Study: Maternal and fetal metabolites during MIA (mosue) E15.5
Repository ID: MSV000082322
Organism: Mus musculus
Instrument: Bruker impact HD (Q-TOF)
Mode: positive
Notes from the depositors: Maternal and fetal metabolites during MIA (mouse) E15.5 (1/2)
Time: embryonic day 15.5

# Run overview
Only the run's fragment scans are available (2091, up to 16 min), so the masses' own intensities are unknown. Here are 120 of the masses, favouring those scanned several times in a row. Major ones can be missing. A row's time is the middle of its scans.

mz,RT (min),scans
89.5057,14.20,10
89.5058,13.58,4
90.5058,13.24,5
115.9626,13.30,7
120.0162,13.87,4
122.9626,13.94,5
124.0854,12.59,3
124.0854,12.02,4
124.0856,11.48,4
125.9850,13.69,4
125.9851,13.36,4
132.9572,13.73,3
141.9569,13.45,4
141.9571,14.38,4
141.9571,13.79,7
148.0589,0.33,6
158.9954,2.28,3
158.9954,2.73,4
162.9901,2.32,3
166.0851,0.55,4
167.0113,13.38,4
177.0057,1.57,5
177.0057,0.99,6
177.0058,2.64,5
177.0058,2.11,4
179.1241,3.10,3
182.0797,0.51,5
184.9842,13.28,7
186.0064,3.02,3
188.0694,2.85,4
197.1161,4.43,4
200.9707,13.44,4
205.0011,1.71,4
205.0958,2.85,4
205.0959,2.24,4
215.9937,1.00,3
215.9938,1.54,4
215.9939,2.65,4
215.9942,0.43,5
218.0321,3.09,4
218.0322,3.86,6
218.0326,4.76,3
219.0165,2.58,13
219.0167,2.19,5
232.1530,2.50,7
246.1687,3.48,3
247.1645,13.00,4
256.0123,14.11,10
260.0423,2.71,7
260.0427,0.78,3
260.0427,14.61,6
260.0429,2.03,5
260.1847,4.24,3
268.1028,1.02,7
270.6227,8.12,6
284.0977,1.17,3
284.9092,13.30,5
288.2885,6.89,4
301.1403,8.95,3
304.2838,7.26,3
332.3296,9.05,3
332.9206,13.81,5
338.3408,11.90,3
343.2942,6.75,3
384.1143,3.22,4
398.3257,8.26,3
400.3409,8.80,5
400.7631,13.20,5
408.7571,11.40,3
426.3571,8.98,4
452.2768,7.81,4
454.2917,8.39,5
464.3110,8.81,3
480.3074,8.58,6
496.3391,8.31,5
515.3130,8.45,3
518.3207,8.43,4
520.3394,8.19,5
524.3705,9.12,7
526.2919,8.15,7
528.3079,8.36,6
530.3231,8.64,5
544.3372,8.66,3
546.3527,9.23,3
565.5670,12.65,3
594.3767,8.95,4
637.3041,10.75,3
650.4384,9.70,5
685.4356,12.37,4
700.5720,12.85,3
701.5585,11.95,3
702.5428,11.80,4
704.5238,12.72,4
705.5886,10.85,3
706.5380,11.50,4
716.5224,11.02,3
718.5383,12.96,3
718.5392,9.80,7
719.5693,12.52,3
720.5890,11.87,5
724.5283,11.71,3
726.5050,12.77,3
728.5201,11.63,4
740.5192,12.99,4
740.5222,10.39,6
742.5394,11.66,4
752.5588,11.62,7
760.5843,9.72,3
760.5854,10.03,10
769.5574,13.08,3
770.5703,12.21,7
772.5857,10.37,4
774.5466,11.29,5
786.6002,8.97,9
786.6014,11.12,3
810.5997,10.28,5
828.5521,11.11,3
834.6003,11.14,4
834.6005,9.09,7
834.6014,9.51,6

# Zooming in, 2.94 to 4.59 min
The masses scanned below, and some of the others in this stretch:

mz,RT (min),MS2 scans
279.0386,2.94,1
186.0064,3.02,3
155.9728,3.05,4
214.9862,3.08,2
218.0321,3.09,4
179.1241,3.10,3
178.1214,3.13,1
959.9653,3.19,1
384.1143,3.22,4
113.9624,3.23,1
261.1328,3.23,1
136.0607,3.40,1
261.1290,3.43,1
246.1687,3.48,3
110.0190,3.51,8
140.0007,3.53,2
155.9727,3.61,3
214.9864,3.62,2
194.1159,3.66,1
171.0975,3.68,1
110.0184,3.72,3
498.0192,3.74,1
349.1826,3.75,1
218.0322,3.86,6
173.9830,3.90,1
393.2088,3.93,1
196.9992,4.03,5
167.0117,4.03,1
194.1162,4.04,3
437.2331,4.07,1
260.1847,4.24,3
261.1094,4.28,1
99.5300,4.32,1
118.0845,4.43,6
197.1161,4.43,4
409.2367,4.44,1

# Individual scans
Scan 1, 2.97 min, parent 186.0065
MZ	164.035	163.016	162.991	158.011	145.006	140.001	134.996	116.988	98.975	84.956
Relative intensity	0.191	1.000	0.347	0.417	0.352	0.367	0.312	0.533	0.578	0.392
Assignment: Probably not a sample metabolite as such: calcium adduct ion, CaC6H7N2ONa+. A better scan would help confirm this. Confidence 0.89.

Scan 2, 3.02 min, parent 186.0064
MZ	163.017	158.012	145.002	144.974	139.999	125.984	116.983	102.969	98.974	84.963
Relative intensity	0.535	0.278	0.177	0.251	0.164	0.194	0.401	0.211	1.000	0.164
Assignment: Probably not a sample metabolite as such: calcium adduct ion, CaC6H7N2ONa+. Confidence 0.91.

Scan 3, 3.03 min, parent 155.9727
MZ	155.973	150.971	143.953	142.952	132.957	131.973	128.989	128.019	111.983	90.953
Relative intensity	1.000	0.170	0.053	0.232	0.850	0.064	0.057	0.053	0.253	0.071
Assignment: Likely inorganic or metal-containing ion. Confidence 0.80.

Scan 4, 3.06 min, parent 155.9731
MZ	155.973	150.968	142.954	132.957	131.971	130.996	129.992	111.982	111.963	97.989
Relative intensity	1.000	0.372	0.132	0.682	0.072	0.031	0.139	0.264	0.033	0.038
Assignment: Likely inorganic or metal-containing ion. Confidence 0.80.

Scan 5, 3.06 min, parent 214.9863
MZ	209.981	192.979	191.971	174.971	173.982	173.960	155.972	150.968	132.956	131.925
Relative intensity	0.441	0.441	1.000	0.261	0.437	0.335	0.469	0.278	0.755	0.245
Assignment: Likely inorganic or metal-containing ion. Confidence 0.80.

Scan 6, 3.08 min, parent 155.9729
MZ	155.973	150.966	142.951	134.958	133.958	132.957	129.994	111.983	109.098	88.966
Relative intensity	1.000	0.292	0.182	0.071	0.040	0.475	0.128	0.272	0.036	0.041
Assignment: Likely inorganic or metal-containing ion. Confidence 0.80.

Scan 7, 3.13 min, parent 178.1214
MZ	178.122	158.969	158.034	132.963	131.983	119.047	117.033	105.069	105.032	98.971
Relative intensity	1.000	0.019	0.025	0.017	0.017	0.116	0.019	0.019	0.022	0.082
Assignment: Ion formula probably C11H16NO+. A better scan would help confirm this.

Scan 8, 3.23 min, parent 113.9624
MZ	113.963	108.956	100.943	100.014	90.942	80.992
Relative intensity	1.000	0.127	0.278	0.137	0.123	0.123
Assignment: Likely inorganic or metal-containing ion. Confidence 0.80.

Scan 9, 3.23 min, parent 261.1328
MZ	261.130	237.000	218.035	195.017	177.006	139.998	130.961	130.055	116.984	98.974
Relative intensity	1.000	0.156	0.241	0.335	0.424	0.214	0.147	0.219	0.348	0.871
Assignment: No confident formula. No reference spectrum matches.

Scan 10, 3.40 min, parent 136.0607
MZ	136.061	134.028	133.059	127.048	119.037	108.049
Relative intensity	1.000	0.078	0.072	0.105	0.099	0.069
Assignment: Ion formula probably C5H6N5+.

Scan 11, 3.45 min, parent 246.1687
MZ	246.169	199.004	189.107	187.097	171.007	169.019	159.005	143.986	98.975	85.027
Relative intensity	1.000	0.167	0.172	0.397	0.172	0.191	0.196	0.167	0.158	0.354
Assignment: Composition C12H24NO4+; not identified further. A better scan would help confirm this. Much of the strong signal is not assigned to this ion.

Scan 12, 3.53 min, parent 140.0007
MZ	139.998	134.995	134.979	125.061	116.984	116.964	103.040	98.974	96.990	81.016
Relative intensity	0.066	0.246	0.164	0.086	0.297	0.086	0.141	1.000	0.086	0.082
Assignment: Likely inorganic or metal-containing ion. Confidence 0.80.

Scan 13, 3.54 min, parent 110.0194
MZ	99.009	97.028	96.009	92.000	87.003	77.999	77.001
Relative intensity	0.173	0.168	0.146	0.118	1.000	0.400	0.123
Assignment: Likely inorganic or metal-containing ion. Confidence 0.81.

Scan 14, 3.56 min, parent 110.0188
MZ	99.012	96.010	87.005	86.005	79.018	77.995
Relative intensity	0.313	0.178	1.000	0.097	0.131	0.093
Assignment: Likely inorganic or metal-containing ion. Confidence 0.81.

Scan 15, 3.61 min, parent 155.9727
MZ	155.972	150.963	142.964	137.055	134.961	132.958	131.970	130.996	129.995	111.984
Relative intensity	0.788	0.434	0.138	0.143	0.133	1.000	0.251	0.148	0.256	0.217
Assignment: Likely inorganic or metal-containing ion. Confidence 0.80.

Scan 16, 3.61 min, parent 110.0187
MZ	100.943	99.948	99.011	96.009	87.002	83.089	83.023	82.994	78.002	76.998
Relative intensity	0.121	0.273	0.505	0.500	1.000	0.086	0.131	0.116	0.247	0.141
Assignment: Likely inorganic or metal-containing ion. A better scan would help confirm this. Confidence 0.80.

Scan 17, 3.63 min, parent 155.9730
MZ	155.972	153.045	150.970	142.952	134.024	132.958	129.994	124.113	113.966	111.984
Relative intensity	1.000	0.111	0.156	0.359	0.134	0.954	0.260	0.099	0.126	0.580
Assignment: Likely inorganic or metal-containing ion. Confidence 0.80.

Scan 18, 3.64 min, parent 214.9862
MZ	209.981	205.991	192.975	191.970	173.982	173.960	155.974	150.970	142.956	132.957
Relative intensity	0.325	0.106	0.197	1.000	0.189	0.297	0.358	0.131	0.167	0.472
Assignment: Likely inorganic or metal-containing ion. Confidence 0.80.

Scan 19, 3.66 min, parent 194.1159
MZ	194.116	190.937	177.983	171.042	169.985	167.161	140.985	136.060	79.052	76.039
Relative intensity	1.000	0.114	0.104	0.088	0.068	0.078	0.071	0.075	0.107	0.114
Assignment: Ion formula probably C11H16NO2+. A better scan would help confirm this.

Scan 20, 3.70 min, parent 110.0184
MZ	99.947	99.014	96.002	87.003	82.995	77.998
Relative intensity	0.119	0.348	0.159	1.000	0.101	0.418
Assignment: Likely inorganic or metal-containing ion. Confidence 0.81.

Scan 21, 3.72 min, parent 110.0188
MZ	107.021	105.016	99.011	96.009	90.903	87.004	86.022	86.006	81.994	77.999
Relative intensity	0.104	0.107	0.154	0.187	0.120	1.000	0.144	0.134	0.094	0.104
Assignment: Likely inorganic or metal-containing ion. Confidence 0.81.

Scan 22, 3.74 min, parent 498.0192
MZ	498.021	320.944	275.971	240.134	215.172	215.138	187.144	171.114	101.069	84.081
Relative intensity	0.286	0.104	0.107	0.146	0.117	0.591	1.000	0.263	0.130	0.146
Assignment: No confident formula. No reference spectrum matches.

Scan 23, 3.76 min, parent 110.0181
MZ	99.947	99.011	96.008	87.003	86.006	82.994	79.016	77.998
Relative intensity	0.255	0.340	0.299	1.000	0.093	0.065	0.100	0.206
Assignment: Likely inorganic or metal-containing ion. Confidence 0.81.

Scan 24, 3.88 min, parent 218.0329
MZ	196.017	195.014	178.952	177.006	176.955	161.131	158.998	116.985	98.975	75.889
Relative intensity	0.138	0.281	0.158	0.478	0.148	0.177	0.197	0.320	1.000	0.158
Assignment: No confident formula. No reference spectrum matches.

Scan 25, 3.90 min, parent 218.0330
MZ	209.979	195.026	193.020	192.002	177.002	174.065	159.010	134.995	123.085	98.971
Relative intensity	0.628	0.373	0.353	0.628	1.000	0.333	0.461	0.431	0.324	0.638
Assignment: No confident formula. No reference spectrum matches.

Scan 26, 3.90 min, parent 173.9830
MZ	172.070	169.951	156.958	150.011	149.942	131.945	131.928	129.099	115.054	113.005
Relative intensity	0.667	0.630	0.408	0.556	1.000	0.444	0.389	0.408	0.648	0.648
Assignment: No confident formula. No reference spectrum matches.

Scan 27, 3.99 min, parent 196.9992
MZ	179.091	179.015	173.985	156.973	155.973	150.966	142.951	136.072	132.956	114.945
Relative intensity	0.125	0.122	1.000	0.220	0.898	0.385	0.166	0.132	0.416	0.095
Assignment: Likely inorganic or metal-containing ion. Confidence 0.80.

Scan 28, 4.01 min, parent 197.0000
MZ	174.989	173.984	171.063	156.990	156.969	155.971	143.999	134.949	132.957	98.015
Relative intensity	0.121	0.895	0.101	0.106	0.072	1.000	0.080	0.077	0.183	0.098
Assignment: Likely inorganic or metal-containing ion. Confidence 0.80.

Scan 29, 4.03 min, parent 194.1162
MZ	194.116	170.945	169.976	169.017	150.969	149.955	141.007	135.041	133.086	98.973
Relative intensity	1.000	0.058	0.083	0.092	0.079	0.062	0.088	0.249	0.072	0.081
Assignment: Ion formula probably C11H16NO2+. A better scan would help confirm this.

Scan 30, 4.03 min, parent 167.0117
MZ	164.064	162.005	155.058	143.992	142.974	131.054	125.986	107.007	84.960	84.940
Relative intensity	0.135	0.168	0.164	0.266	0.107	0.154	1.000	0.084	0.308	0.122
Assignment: Probably not a sample metabolite as such: calcium adduct ion, CaC5H7N2O2+. Confidence 0.87.

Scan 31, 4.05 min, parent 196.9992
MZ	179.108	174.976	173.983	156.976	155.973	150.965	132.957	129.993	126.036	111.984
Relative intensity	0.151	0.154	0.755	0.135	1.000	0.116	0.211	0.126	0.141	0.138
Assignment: Likely inorganic or metal-containing ion. Confidence 0.80.

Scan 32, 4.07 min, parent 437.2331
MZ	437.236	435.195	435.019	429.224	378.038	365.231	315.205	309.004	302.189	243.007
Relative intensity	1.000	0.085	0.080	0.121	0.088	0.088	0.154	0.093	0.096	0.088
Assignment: No confident formula. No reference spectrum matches.

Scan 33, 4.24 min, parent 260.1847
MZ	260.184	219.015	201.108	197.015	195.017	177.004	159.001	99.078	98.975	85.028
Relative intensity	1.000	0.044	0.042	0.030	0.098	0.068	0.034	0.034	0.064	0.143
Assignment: Composition C13H26NO4+; not identified further. A better scan would help confirm this.

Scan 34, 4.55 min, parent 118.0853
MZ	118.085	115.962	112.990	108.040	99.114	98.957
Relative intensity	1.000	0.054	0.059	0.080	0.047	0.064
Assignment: Ion formula probably C5H12NO2+.

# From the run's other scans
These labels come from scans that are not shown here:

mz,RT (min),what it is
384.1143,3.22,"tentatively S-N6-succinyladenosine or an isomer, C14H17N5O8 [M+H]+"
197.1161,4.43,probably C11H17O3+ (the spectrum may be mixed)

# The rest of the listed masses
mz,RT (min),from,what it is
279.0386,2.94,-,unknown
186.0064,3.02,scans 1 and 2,probably a calcium adduct ion
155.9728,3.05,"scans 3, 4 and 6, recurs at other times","probably an inorganic or metal-containing ion (perhaps background, or a peak's tail)"
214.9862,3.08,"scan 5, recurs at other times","probably an inorganic or metal-containing ion (perhaps background, or a peak's tail)"
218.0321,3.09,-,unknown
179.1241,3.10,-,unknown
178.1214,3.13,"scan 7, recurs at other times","tentatively C11H16NO+ (perhaps background, or a peak's tail)"
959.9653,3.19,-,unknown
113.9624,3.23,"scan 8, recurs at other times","probably an inorganic or metal-containing ion (perhaps background, or a peak's tail)"
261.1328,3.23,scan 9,unknown
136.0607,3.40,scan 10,tentatively C5H6N5+
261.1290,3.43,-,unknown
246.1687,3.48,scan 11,probably C12H24NO4+ (the spectrum may be mixed)
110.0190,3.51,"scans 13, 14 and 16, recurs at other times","probably an inorganic or metal-containing ion (perhaps background, or a peak's tail)"
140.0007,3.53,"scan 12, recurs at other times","probably an inorganic or metal-containing ion (perhaps background, or a peak's tail)"
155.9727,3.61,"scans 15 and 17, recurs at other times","probably an inorganic or metal-containing ion (perhaps background, or a peak's tail)"
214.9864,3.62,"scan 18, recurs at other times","probably an inorganic or metal-containing ion (perhaps background, or a peak's tail)"
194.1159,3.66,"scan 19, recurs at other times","tentatively C11H16NO2+ (perhaps background, or a peak's tail)"
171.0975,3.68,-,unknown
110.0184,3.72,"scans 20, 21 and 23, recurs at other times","probably an inorganic or metal-containing ion (perhaps background, or a peak's tail)"
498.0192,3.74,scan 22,unknown
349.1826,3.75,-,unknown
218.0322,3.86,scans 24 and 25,unknown
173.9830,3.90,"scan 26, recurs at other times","unknown (perhaps background, or a peak's tail)"
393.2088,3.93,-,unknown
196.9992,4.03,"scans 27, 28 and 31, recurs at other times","probably an inorganic or metal-containing ion (perhaps background, or a peak's tail)"
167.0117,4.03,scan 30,probably a calcium adduct ion
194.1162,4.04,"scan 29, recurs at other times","tentatively C11H16NO2+ (perhaps background, or a peak's tail)"
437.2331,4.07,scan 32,unknown
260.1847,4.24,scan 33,probably C13H26NO4+
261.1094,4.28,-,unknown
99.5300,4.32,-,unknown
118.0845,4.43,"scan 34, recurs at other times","tentatively C5H12NO2+ (perhaps background, or a peak's tail)"
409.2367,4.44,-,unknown